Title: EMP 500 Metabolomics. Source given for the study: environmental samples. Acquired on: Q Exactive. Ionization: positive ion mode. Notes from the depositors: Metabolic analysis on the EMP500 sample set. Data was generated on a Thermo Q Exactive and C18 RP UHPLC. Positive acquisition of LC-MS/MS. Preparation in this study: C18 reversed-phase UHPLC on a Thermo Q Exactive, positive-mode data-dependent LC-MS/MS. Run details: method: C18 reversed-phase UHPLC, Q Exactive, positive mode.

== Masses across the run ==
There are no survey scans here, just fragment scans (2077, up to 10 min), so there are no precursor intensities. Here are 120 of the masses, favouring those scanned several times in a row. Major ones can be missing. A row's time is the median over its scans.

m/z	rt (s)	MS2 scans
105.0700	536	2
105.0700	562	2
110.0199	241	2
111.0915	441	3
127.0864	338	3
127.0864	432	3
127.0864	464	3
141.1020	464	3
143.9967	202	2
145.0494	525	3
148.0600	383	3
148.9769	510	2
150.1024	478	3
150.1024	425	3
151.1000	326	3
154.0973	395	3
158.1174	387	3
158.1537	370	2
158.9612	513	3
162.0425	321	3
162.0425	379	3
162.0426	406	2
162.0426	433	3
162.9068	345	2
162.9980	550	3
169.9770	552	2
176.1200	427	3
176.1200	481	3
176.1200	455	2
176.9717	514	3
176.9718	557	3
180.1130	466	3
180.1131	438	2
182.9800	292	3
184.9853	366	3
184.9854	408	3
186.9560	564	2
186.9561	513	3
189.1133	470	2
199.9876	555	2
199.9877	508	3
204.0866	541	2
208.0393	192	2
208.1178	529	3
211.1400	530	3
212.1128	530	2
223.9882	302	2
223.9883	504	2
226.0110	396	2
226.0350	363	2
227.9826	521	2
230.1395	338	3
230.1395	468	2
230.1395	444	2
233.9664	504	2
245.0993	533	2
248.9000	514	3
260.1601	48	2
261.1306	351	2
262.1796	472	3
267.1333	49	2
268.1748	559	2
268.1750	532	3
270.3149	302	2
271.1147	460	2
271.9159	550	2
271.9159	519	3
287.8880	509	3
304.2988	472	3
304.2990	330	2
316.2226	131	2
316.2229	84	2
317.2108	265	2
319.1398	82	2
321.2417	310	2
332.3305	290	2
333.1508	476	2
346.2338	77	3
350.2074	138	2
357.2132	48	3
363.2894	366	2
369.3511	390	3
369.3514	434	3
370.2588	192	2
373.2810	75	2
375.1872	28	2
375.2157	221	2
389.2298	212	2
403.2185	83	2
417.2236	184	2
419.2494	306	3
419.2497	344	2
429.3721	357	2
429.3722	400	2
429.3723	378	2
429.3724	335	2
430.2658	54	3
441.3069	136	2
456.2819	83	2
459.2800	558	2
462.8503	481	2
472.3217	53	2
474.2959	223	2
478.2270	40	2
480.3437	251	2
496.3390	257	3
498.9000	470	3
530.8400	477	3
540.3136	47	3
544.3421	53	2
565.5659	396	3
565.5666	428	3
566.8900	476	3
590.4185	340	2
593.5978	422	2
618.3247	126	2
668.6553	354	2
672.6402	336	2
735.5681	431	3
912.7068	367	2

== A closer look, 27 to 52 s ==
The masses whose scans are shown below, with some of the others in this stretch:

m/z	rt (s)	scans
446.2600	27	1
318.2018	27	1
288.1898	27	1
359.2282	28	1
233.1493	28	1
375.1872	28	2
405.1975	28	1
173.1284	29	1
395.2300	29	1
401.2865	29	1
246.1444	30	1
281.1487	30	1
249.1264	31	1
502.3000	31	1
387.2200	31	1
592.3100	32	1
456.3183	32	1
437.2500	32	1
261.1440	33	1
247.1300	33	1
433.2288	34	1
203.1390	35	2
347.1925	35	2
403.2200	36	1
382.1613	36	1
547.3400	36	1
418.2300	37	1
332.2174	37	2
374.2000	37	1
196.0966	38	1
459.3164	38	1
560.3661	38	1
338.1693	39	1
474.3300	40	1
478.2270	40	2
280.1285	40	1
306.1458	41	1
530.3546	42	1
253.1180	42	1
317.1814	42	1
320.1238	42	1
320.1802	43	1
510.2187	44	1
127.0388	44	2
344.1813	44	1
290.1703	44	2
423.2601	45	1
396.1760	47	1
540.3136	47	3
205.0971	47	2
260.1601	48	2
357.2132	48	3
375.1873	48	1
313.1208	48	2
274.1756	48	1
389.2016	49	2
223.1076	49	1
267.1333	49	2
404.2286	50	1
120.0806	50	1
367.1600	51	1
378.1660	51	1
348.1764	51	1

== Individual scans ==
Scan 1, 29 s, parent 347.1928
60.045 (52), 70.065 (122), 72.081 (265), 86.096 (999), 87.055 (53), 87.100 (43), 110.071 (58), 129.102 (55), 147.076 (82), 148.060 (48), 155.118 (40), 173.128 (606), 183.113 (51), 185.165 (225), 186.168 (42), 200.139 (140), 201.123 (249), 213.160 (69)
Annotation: Ion C14H27N4O6+, likely [M+H]+ of C14H26N4O6; structure open. Class: Polypeptides.
Fragment ions:
  60.045 C2H6NO+
  70.065 C4H8N+
  72.081 C4H10N+
  86.096 C5H12N+
  87.055 C3H7N2O+
  110.071 C5H8N3+
  129.102 C6H13N2O+
  147.076 C5H11N2O3+
  148.060 C5H10NO4+
  155.118 C8H15N2O+
  173.128 C8H17N2O2+
  183.113 C9H15N2O2+
  185.165 C10H21N2O+
  200.139 C9H18N3O2+
  201.123 C9H17N2O3+
  213.160 C11H21N2O2+

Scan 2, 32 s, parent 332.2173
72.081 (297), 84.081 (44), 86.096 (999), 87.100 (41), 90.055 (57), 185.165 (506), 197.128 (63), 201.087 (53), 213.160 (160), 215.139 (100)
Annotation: Ion C15H30N3O5+, likely [M+H]+ of C15H29N3O5; structure open. Class: Polypeptides.
Ranked candidates for C15H29N3O5 [M+H]+:
  Leu-Val-Thr, CC(C)CC(N)C(=O)NC(C(=O)NC(C(=O)O)C(C)O)C(C)C: 0.09
  Val-Leu-Thr, CC(C)CC(NC(=O)C(N)C(C)C)C(=O)NC(C(=O)O)C(C)O: 0.05
  Ile-Val-Thr, CCC(C)C(N)C(=O)NC(C(=O)NC(C(=O)O)C(C)O)C(C)C: 0.04
  none of these: 0.82
Fragment ions:
  72.081 C4H10N+
  84.081 C5H10N+
  86.096 C5H12N+
  90.055 C3H8NO2+
  185.165 C10H21N2O+
  197.128 C10H17N2O2+
  201.087 C8H13N2O4+
  213.160 C11H21N2O2+
  215.139 C10H19N2O3+

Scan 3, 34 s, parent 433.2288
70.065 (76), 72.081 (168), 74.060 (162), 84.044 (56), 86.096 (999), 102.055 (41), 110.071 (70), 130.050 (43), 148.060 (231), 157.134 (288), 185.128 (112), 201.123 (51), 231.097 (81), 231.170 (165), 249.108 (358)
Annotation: Ion C18H33N4O8+, likely [M+H]+ of C18H32N4O8; structure open.
Fragment ions:
  70.065 C4H8N+
  72.081 C4H10N+
  74.060 C3H8NO+
  84.044 C4H6NO+
  86.096 C5H12N+
  102.055 C4H8NO2+
  110.071 C5H8N3+
  130.050 C5H8NO3+
  148.060 C5H10NO4+
  157.134 C8H17N2O+
  185.128 C9H17N2O2+
  201.123 C9H17N2O3+
  231.097 C9H15N2O5+
  231.170 C11H23N2O3+
  249.108 C9H17N2O6+

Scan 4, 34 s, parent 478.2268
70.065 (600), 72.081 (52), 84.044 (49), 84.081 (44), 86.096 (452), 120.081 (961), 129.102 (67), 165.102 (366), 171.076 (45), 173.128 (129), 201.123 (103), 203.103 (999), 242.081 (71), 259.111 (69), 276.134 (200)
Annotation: Fragments with one fitting formula: 173.128 C8H17N2O2+, 165.102 C9H13N2O+, 129.102 C6H13N2O+, 120.081 C8H10N+, 86.096 C5H12N+, 72.081 C4H10N+, 70.065 C4H8N+. No formula scored well. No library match.

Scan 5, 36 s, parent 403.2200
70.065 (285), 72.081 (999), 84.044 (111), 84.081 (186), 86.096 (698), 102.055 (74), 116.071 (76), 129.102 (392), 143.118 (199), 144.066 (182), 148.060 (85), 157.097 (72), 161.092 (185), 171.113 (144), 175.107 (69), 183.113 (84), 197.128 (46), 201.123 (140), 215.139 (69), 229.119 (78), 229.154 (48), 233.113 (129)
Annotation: Ion C17H31N4O7+, likely [M+H]+ of C17H30N4O7; structure open.
Fragment ions:
  70.065 C4H8N+
  72.081 C4H10N+
  84.044 C4H6NO+
  84.081 C5H10N+
  86.096 C5H12N+
  102.055 C4H8NO2+
  116.071 C5H10NO2+
  129.102 C6H13N2O+
  143.118 C7H15N2O+
  144.066 C6H10NO3+
  148.060 C5H10NO4+
  157.097 C7H13N2O2+
  161.092 C6H13N2O3+
  171.113 C8H15N2O2+
  175.107 C7H15N2O3+
  183.113 C9H15N2O2+
  197.128 C10H17N2O2+
  201.123 C9H17N2O3+
  215.139 C10H19N2O3+
  229.119 C10H17N2O4+
  229.154 C11H21N2O3+
  233.113 C9H17N2O5+

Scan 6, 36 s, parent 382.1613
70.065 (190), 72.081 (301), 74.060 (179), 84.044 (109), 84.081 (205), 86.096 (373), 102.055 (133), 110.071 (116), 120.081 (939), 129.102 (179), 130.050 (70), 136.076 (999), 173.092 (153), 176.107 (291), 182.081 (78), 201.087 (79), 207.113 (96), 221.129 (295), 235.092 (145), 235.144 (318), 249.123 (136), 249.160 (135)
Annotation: Ion C17H24N3O7+, likely [M+H]+ of C17H23N3O7; structure open.
Fragment ions:
  70.065 C4H8N+
  72.081 C4H10N+
  74.060 C3H8NO+
  84.044 C4H6NO+
  84.081 C5H10N+
  86.096 C5H12N+
  102.055 C4H8NO2+
  110.071 C5H8N3+
  120.081 C8H10N+
  129.102 C6H13N2O+
  130.050 C5H8NO3+
  136.076 C8H10NO+
  173.092 C7H13N2O3+
  176.107 C11H14NO+
  182.081 C9H12NO3+
  201.087 C8H13N2O4+
  207.113 C11H15N2O2+
  221.129 C12H17N2O2+
  235.092 C8H15N2O6+
  235.144 C13H19N2O2+
  249.123 C13H17N2O3+
  249.160 C14H21N2O2+

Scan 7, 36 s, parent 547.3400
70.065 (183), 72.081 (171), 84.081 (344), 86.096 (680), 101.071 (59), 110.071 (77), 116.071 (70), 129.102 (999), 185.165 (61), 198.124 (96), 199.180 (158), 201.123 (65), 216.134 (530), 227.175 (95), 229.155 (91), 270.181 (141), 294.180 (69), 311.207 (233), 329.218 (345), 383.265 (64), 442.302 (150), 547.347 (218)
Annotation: Fragments with one fitting formula: 129.102 C6H13N2O+, 116.071 C5H10NO2+, 110.071 C5H8N3+, 101.071 C4H9N2O+, 86.096 C5H12N+, 84.081 C5H10N+, 72.081 C4H10N+, 70.065 C4H8N+. No formula scored well. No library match.

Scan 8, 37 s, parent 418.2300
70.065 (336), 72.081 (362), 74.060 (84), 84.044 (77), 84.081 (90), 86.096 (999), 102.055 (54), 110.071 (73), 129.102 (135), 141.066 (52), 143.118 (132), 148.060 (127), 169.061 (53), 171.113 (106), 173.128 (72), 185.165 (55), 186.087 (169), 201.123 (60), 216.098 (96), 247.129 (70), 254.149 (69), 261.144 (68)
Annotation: Ion C17H32N5O7+, likely [M+H]+ of C17H31N5O7; structure open. This scan alone may not settle the call.
Ranked candidates for C17H31N5O7 [M+H]+:
  CC(C)CC(NC(=O)C(CCC(N)=O)NC(=O)C(N)CO)C(=O)NC(C)C(=O)O (in silico): 0.10
  none of these: 0.90
Fragment ions:
  70.065 C4H8N+
  72.081 C4H10N+
  74.060 C3H8NO+
  84.044 C4H6NO+
  84.081 C5H10N+
  86.096 C5H12N+
  102.055 C4H8NO2+
  110.071 C5H8N3+
  129.102 C6H13N2O+
  141.066 C6H9N2O2+
  143.118 C7H15N2O+
  148.060 C5H10NO4+
  169.061 C7H9N2O3+
  171.113 C8H15N2O2+
  173.128 C8H17N2O2+
  185.165 C10H21N2O+
  186.087 C7H12N3O3+
  201.123 C9H17N2O3+
  216.098 C8H14N3O4+
  247.129 C10H19N2O5+
  254.149 C12H20N3O3+
  261.144 C11H21N2O5+

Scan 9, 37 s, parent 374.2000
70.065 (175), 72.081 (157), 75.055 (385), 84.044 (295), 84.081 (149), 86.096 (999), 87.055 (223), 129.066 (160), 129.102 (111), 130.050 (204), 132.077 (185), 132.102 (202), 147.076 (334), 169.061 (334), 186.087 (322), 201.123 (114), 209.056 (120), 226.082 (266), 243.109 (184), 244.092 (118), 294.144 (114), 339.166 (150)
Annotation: Fragments with one fitting formula: 169.061 C7H9N2O3+, 147.076 C5H11N2O3+, 132.102 C6H14NO2+, 130.050 C5H8NO3+, 129.102 C6H13N2O+, 129.066 C5H9N2O2+, 87.055 C3H7N2O+, 86.096 C5H12N+, 84.081 C5H10N+, 84.044 C4H6NO+, 75.055 C2H7N2O+, 72.081 C4H10N+, 70.065 C4H8N+. No formula scored well. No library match.

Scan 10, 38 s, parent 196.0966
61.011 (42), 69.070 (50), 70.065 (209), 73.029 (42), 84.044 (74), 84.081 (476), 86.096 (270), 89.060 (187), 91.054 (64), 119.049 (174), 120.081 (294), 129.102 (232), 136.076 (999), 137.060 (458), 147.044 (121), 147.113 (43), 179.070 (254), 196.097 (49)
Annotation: [M+H]+ of C10H13NO3, probably Tyrosine methyl ester, COC(=O)C(N)Cc1ccc(O)cc1.
Ranked candidates for C10H13NO3 [M+H]+:
  Tyrosine methyl ester, COC(=O)C(N)Cc1ccc(O)cc1: 0.71
  N-Acetyldopamine, CC(=O)NCCc1ccc(O)c(O)c1: 0.04
  none of these: 0.25
Fragment ions:
  69.070 C5H9+
  70.065 C4H8N+
  73.029 C3H5O2+
  84.044 C4H6NO+
  84.081 C5H10N+
  89.060 C4H9O2+
  91.054 C7H7+ benzyl/tropylium
  119.049 C8H7O+ loss of C2H7NO2
  120.081 C8H10N+ phenylalanine immonium
  136.076 C8H10NO+ tyrosine immonium
  137.060 C8H9O2+ loss of C2H5NO
  147.044 C9H7O2+
  179.070 C10H11O3+ loss of NH3
  196.097 precursor

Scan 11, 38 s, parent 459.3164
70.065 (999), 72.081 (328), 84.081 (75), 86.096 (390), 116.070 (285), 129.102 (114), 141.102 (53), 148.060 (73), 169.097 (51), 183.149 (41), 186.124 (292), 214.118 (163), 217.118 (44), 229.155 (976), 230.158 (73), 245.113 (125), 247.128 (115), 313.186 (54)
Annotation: Ion formula probably C22H43N4O6+. The call may need more than this one scan.
Fragment ions:
  70.065 C4H8N+
  72.081 C4H10N+
  84.081 C5H10N+
  86.096 C5H12N+
  116.070 C5H10NO2+
  129.102 C6H13N2O+
  141.102 C7H13N2O+
  148.060 C5H10NO4+
  169.097 C8H13N2O2+
  183.149 C10H19N2O+
  186.124 C8H16N3O2+
  214.118 C9H16N3O3+
  217.118 C9H17N2O4+
  229.155 C11H21N2O3+
  245.113 C10H17N2O5+
  247.128 C10H19N2O5+
  313.186 C14H25N4O4+

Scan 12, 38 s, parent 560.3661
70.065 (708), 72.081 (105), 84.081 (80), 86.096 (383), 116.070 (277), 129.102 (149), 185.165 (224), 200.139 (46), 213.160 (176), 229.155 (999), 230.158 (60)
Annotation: Fragments with one fitting formula: 129.102 C6H13N2O+, 116.070 C5H10NO2+, 86.096 C5H12N+, 84.081 C5H10N+, 72.081 C4H10N+, 70.065 C4H8N+. No formula scored well. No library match.

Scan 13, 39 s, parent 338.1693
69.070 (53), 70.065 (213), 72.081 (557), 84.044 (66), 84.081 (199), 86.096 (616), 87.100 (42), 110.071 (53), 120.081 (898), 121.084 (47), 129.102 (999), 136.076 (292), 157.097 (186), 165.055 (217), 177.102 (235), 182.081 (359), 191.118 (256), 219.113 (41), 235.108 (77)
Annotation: Tentatively Thr-Ala-Phe, CC(NC(=O)C(N)C(C)O)C(=O)NC(Cc1ccccc1)C(=O)O or a related isomer (C16H23N3O5, [M+H]+).
Fragment ions:
  69.070 C5H9+
  70.065 C4H8N+
  72.081 C4H10N+
  84.044 C4H6NO+
  84.081 C5H10N+
  86.096 C5H12N+
  110.071 C5H8N3+
  120.081 C8H10N+
  129.102 C6H13N2O+
  136.076 C8H10NO+
  157.097 C7H13N2O2+
  165.055 C9H9O3+
  177.102 C10H13N2O+
  182.081 C9H12NO3+
  191.118 C11H15N2O+
  219.113 C12H15N2O2+
  235.108 C12H15N2O3+

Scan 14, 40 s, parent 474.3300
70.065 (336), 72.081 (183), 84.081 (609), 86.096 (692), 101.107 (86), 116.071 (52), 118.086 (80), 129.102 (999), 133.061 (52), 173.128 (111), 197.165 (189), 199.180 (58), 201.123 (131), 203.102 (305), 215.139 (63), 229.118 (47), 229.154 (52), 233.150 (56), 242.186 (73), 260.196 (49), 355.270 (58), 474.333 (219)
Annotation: Ion C22H44N5O6+, likely [M+H]+ of C22H43N5O6; structure open.
Fragment ions:
  70.065 C4H8N+
  72.081 C4H10N+
  84.081 C5H10N+
  86.096 C5H12N+
  101.107 C5H13N2+
  116.071 C5H10NO2+
  118.086 C5H12NO2+
  129.102 C6H13N2O+
  133.061 C4H9N2O3+
  173.128 C8H17N2O2+
  197.165 C11H21N2O+
  199.180 C11H23N2O+
  201.123 C9H17N2O3+
  203.102 C8H15N2O4+
  215.139 C10H19N2O3+
  229.118 C10H17N2O4+
  229.154 C11H21N2O3+
  233.150 C10H21N2O4+
  242.186 C12H24N3O2+
  260.196 C12H26N3O3+
  355.270 C18H35N4O3+
  474.333 precursor

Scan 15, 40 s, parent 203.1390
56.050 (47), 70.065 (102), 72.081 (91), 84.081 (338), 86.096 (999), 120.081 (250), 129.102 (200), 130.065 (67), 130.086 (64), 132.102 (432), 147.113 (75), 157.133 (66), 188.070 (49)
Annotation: Level 3: related to the [M+H]+ ion of Gly-Ile, CCC(C)C(NC(=O)CN)C(=O)O, with +CH2 (+14.0157 Da). Ion C9H19N2O3+, neutral C9H18N2O3. The link is tentative.
Fragment ions:
  56.050 C3H6N+
  70.065 C4H8N+
  72.081 C4H10N+
  84.081 C5H10N+
  86.096 C5H12N+
  120.081 C8H10N+
  129.102 C6H13N2O+ loss of C3H6O2
  130.086 C6H12NO2+ loss of C3H7NO
  132.102 C6H14NO2+ loss of C3H5NO
  147.113 C6H15N2O2+ loss of C3H4O
  157.133 C8H17N2O+ loss of CH2O2

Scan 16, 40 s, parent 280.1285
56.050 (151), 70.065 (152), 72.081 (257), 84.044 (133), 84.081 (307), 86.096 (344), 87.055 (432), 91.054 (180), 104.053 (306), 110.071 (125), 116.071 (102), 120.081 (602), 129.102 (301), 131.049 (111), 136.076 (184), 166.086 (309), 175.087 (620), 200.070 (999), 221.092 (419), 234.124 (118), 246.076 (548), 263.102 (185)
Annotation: Level 3: C13H17N3O4 | [M+H]+ | asparaginyl-phenylalanine or isomer | NC(=O)CC(N)C(=O)NC(Cc1ccccc1)C(=O)O. (Organic acids and derivatives > Carboxylic acids and derivatives).
Fragment ions:
  70.065 C4H8N+
  72.081 C4H10N+
  84.081 C5H10N+
  86.096 C5H12N+
  87.055 C3H7N2O+
  91.054 C7H7+
  120.081 C8H10N+
  131.049 C9H7O+
  166.086 C9H12NO2+
  175.087 C10H11N2O+
  200.070 C12H10NO2+
  221.092 C11H13N2O3+ loss of C2H5NO
  234.124 C12H16N3O2+ loss of CH2O2
  263.102 C13H15N2O4+ loss of NH3

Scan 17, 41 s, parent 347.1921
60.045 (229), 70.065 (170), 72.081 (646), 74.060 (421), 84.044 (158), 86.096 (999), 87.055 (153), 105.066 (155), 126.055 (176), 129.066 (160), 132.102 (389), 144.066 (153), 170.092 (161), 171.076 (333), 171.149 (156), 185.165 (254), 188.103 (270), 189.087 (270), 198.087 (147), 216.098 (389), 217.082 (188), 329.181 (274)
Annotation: Tentatively Ser-Gln-Ile, CCC(C)C(NC(=O)C(CCC(N)=O)NC(=O)C(N)CO)C(=O)O or a related isomer (C14H26N4O6, [M+H]+).
Ranked candidates for C14H26N4O6 [M+H]+:
  Ser-Gln-Ile, CCC(C)C(NC(=O)C(CCC(N)=O)NC(=O)C(N)CO)C(=O)O: 0.12
  Gln-Ser-Ile, CCC(C)C(NC(=O)C(CO)NC(=O)C(N)CCC(N)=O)C(=O)O: 0.05
  Ser-Gln-Leu, CC(C)CC(NC(=O)C(CCC(N)=O)NC(=O)C(N)CO)C(=O)O: 0.04
  Gln-Ser-Leu, CC(C)CC(NC(=O)C(CO)NC(=O)C(N)CCC(N)=O)C(=O)O: 0.03
  none of these: 0.76
Fragment ions:
  60.045 C2H6NO+
  70.065 C4H8N+
  72.081 C4H10N+
  74.060 C3H8NO+
  84.044 C4H6NO+
  86.096 C5H12N+
  87.055 C3H7N2O+
  105.066 C3H9N2O2+
  126.055 C6H8NO2+
  129.066 C5H9N2O2+
  132.102 C6H14NO2+
  144.066 C6H10NO3+
  170.092 C7H12N3O2+
  171.076 C7H11N2O3+
  171.149 C9H19N2O+
  185.165 C10H21N2O+
  188.103 C7H14N3O3+
  189.087 C7H13N2O4+
  198.087 C8H12N3O3+
  216.098 C8H14N3O4+
  217.082 C8H13N2O5+
  329.181 C14H25N4O5+ loss of H2O

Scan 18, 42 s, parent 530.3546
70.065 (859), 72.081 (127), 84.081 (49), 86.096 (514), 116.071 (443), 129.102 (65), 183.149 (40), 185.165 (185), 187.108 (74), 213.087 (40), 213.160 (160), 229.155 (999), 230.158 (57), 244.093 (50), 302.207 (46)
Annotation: Fragments with one fitting formula: 129.102 C6H13N2O+, 116.071 C5H10NO2+, 86.096 C5H12N+, 72.081 C4H10N+, 70.065 C4H8N+. No formula scored well. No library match.

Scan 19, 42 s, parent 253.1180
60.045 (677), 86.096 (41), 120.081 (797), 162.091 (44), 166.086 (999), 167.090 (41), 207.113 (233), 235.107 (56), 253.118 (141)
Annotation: Putatively Ser-phe (C12H16N2O4, [M+H]+): C(Cc1ccccc1)(NC(=O)C(N)CO)C(=O)O. Compound class: Organic acids and derivatives > Carboxylic acids and derivatives.
Fragment ions:
  60.045 C2H6NO+
  86.096 C5H12N+
  120.081 C8H10N+ phenylalanine immonium
  162.091 C10H12NO+ loss of C2H5NO3
  166.086 C9H12NO2+ (piece *NC(Cc1ccccc1)C(=O)O)
  207.113 C11H15N2O2+ loss of CH2O2
  235.107 C12H15N2O3+ loss of H2O
  253.118 precursor

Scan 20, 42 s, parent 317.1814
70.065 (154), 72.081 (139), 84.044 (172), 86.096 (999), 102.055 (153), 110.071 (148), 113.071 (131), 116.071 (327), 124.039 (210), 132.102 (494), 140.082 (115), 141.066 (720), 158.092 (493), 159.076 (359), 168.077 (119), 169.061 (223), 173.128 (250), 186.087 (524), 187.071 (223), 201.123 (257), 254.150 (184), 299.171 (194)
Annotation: Ion C13H25N4O5+, likely [M+H]+ of C13H24N4O5; structure open. Class: Polypeptides.
Ranked candidates for C13H24N4O5 [M+H]+:
  Asn-Ala-Ile, CCC(C)C(NC(=O)C(C)NC(=O)C(N)CC(N)=O)C(=O)O: 0.11
  Asn-Ala-Leu, CC(C)CC(NC(=O)C(C)NC(=O)C(N)CC(N)=O)C(=O)O: 0.11
  none of these: 0.78
Fragment ions:
  70.065 C4H8N+
  72.081 C4H10N+
  84.044 C4H6NO+
  86.096 C5H12N+
  102.055 C4H8NO2+
  110.071 C5H8N3+
  113.071 C5H9N2O+
  116.071 C5H10NO2+
  124.039 C6H6NO2+
  132.102 C6H14NO2+
  140.082 C6H10N3O+
  141.066 C6H9N2O2+
  158.092 C6H12N3O2+
  159.076 C6H11N2O3+
  168.077 C7H10N3O2+
  169.061 C7H9N2O3+
  173.128 C8H17N2O2+
  186.087 C7H12N3O3+
  187.071 C7H11N2O4+
  201.123 C9H17N2O3+
  254.150 C12H20N3O3+ loss of CH5NO2
  299.171 C13H23N4O4+ loss of H2O

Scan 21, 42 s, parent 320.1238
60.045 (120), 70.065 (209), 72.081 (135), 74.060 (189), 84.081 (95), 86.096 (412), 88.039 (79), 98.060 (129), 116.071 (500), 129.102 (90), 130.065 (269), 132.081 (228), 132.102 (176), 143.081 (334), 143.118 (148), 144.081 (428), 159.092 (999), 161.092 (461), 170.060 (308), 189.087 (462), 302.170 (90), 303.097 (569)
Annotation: Tentatively Tryptophyl-Aspartate, NC(Cc1c[nH]c2ccccc12)C(=O)NC(CC(=O)O)C(=O)O or a related isomer (C15H17N3O5, [M+H]+). Class: Carboxylic acids and derivatives.
Fragment ions:
  60.045 C2H6NO+
  70.065 C4H8N+
  72.081 C4H10N+
  74.060 C3H8NO+
  84.081 C5H10N+
  86.096 C5H12N+
  88.039 C3H6NO2+
  98.060 C5H8NO+
  116.071 C5H10NO2+
  129.102 C6H13N2O+
  130.065 C9H8N+
  132.081 C9H10N+
  143.081 C6H11N2O2+
  144.081 C10H10N+
  159.092 C10H11N2+
  161.092 C6H13N2O3+
  170.060 C11H8NO+
  189.087 C7H13N2O4+
  303.097 C15H15N2O5+ loss of NH3

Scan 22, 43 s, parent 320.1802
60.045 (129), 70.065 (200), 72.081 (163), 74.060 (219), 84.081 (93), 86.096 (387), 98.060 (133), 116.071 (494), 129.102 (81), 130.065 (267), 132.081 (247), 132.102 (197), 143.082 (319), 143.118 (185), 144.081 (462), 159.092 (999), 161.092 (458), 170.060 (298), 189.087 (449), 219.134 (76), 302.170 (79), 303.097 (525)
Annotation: Ion C13H26N3O6+, likely [M+H]+ of C13H25N3O6; structure open.
Ranked candidates for C13H25N3O6 [M+H]+:
  Ser-Thr-Ile, CCC(C)C(NC(=O)C(NC(=O)C(N)CO)C(C)O)C(=O)O: 0.07
  Ser-Thr-Leu, CC(C)CC(NC(=O)C(NC(=O)C(N)CO)C(C)O)C(=O)O: 0.05
  none of these: 0.88
Fragment ions:
  60.045 C2H6NO+
  70.065 C4H8N+
  72.081 C4H10N+
  74.060 C3H8NO+
  84.081 C5H10N+
  86.096 C5H12N+
  98.060 C5H8NO+
  116.071 C5H10NO2+
  129.102 C6H13N2O+
  130.065 C9H8N+
  132.081 C9H10N+
  132.102 C6H14NO2+
  143.082 C6H11N2O2+
  143.118 C7H15N2O+
  144.081 C10H10N+
  159.092 C10H11N2+
  161.092 C6H13N2O3+
  170.060 C11H8NO+
  189.087 C7H13N2O4+
  219.134 C9H19N2O4+
  302.170 C13H24N3O5+ loss of H2O

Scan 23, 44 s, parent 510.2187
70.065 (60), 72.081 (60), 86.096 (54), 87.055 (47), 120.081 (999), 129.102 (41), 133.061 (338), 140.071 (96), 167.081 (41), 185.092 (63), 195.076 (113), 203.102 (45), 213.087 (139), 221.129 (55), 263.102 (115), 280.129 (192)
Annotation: Ion C22H32N5O9+, likely [M+H]+ of C22H31N5O9; structure open.
Fragment ions:
  70.065 C4H8N+
  72.081 C4H10N+
  86.096 C5H12N+
  87.055 C3H7N2O+
  120.081 C8H10N+
  129.102 C6H13N2O+
  133.061 C4H9N2O3+
  140.071 C7H10NO2+
  167.081 C8H11N2O2+
  185.092 C8H13N2O3+
  195.076 C9H11N2O3+
  203.102 C8H15N2O4+
  213.087 C9H13N2O4+
  221.129 C12H17N2O2+
  263.102 C13H15N2O4+
  280.129 C13H18N3O4+

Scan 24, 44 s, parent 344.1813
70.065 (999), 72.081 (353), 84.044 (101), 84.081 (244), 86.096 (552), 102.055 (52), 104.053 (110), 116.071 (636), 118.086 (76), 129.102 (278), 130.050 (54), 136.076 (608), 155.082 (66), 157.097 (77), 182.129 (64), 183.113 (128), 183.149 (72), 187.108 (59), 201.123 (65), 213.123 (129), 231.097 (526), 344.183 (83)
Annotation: Ion C15H26N3O6+, likely [M+H]+ of C15H25N3O6; structure open. Class: Polypeptides.
Ranked candidates for C15H25N3O6 [M+H]+:
  Ile-Asp-Pro, CCC(C)C(N)C(=O)NC(CC(=O)O)C(=O)N1CCCC1C(=O)O: 0.49
  Leu-Asp-Pro, CC(C)CC(N)C(=O)NC(CC(=O)O)C(=O)N1CCCC1C(=O)O: 0.11
  none of these: 0.40
Fragment ions:
  70.065 C4H8N+
  72.081 C4H10N+
  84.044 C4H6NO+
  84.081 C5H10N+
  86.096 C5H12N+
  102.055 C4H8NO2+
  116.071 C5H10NO2+
  118.086 C5H12NO2+
  129.102 C6H13N2O+
  130.050 C5H8NO3+
  136.076 C8H10NO+
  155.082 C7H11N2O2+
  157.097 C7H13N2O2+
  182.129 C9H16N3O+
  183.113 C9H15N2O2+
  183.149 C10H19N2O+
  187.108 C8H15N2O3+
  201.123 C9H17N2O3+
  213.123 C10H17N2O3+
  231.097 C9H15N2O5+
  344.183 precursor

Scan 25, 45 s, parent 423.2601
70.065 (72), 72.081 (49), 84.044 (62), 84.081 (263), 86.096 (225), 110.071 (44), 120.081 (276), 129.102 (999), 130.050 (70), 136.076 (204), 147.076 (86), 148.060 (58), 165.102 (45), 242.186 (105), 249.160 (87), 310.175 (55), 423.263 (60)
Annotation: Tentatively Lys-Leu-Tyr, CC(C)CC(NC(=O)C(N)CCCCN)C(=O)NC(Cc1ccc(O)cc1)C(=O)O or a related isomer (C21H34N4O5, [M+H]+).
Ranked candidates for C21H34N4O5 [M+H]+:
  Lys-Leu-Tyr, CC(C)CC(NC(=O)C(N)CCCCN)C(=O)NC(Cc1ccc(O)cc1)C(=O)O: 0.12
  Lys-Ile-Tyr, CCC(C)C(NC(=O)C(N)CCCCN)C(=O)NC(Cc1ccc(O)cc1)C(=O)O: 0.12
  Leu-Lys-Tyr, CC(C)CC(N)C(=O)NC(CCCCN)C(=O)NC(Cc1ccc(O)cc1)C(=O)O: 0.11
  none of these: 0.65
Fragment ions:
  70.065 C4H8N+
  72.081 C4H10N+
  84.044 C4H6NO+
  84.081 C5H10N+
  86.096 C5H12N+
  110.071 C5H8N3+
  120.081 C8H10N+
  129.102 C6H13N2O+
  130.050 C5H8NO3+
  136.076 C8H10NO+
  147.076 C5H11N2O3+
  148.060 C5H10NO4+
  165.102 C9H13N2O+
  242.186 C12H24N3O2+
  249.160 C14H21N2O2+
  310.175 C15H24N3O4+
  423.263 precursor

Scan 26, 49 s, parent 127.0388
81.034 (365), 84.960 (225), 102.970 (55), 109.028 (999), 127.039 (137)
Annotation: Composition C6H7O3+; not identified further.
Fragment ions:
  81.034 C5H5O+ loss of CH2O2
  109.028 C6H5O2+ loss of H2O
  127.039 precursor

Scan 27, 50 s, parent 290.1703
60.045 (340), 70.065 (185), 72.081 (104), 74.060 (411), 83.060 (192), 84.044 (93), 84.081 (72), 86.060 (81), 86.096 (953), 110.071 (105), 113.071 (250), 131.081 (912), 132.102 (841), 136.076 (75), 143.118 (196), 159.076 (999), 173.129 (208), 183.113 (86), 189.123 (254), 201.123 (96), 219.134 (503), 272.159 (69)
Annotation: Ion C12H24N3O5+, likely [M+H]+ of C12H23N3O5; structure open. Class: Carboxylic acids and derivatives.
Ranked candidates for C12H23N3O5 [M+H]+:
  Thr-Gly-Leu, CC(C)CC(NC(=O)CNC(=O)C(N)C(C)O)C(=O)O: 0.29
  Thr-Gly-Ile, CCC(C)C(NC(=O)CNC(=O)C(N)C(C)O)C(=O)O: 0.13
  none of these: 0.58
Fragment ions:
  60.045 C2H6NO+
  70.065 C4H8N+
  72.081 C4H10N+
  74.060 C3H8NO+
  83.060 C4H7N2+
  84.044 C4H6NO+
  84.081 C5H10N+
  86.060 C4H8NO+
  86.096 C5H12N+
  110.071 C5H8N3+
  113.071 C5H9N2O+
  131.081 C5H11N2O2+
  132.102 C6H14NO2+
  136.076 C8H10NO+
  143.118 C7H15N2O+
  159.076 C6H11N2O3+
  173.129 C8H17N2O2+
  183.113 C9H15N2O2+
  189.123 C8H17N2O3+
  201.123 C9H17N2O3+ loss of C3H7NO2
  219.134 C9H19N2O4+ loss of C3H5NO
  272.159 C12H22N3O4+ loss of H2O

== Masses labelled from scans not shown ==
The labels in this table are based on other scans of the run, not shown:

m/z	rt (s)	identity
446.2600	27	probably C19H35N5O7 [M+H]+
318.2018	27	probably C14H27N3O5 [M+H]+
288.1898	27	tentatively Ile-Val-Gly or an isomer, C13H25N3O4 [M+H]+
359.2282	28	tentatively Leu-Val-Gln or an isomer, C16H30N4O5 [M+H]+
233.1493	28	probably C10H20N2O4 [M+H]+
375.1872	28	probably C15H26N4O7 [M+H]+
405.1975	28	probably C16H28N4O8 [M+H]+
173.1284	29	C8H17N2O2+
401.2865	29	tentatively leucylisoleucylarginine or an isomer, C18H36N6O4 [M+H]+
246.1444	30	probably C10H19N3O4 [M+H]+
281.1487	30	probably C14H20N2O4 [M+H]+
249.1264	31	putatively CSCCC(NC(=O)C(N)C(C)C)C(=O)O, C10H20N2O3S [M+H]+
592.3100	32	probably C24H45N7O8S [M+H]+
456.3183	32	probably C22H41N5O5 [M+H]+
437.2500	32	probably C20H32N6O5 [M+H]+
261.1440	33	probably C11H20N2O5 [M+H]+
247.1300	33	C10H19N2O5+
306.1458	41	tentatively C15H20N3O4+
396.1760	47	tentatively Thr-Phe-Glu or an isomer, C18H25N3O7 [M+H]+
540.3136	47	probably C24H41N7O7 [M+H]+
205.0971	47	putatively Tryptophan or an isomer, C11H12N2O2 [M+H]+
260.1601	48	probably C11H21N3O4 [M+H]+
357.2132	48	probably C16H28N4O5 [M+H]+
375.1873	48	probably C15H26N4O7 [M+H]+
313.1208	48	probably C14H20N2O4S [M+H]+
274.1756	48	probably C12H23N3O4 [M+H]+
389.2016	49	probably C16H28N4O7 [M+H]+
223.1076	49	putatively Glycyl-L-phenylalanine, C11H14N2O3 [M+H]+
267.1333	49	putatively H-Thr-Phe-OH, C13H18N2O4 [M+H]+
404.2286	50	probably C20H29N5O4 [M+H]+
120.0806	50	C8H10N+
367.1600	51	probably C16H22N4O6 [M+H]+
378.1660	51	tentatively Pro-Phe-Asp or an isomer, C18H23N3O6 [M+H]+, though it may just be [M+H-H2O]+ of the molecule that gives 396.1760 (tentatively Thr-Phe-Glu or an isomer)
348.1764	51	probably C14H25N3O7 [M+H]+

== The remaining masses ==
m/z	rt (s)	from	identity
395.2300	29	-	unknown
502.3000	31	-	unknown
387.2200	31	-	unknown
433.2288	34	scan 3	probably C18H32N4O8 [M+H]+
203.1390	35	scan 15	probably C9H18N2O3 [M+H]+
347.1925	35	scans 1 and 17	tentatively Ser-Gln-Ile or an isomer, C14H26N4O6 [M+H]+
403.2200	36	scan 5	probably C17H30N4O7 [M+H]+
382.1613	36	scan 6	probably C17H23N3O7 [M+H]+
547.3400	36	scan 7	unknown
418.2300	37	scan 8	probably C17H31N5O7 [M+H]+
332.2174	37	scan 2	probably C15H29N3O5 [M+H]+
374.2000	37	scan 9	unknown
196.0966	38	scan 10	likely Tyrosine methyl ester, C10H13NO3 [M+H]+
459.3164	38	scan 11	tentatively C22H43N4O6+
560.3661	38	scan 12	unknown
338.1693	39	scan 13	tentatively Thr-Ala-Phe or an isomer, C16H23N3O5 [M+H]+
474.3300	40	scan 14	probably C22H43N5O6 [M+H]+
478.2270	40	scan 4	unknown
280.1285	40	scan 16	tentatively asparaginyl-phenylalanine or an isomer, C13H17N3O4 [M+H]+
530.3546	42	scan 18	unknown
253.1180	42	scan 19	putatively Ser-phe, C12H16N2O4 [M+H]+
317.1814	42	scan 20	probably C13H24N4O5 [M+H]+
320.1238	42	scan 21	tentatively Tryptophyl-Aspartate or an isomer, C15H17N3O5 [M+H]+
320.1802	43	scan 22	probably C13H25N3O6 [M+H]+
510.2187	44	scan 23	probably C22H31N5O9 [M+H]+
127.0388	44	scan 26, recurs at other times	C6H7O3+ (perhaps background, or a peak's tail)
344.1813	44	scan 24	probably C15H25N3O6 [M+H]+
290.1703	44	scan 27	probably C12H23N3O5 [M+H]+
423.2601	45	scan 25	tentatively Lys-Leu-Tyr or an isomer, C21H34N4O5 [M+H]+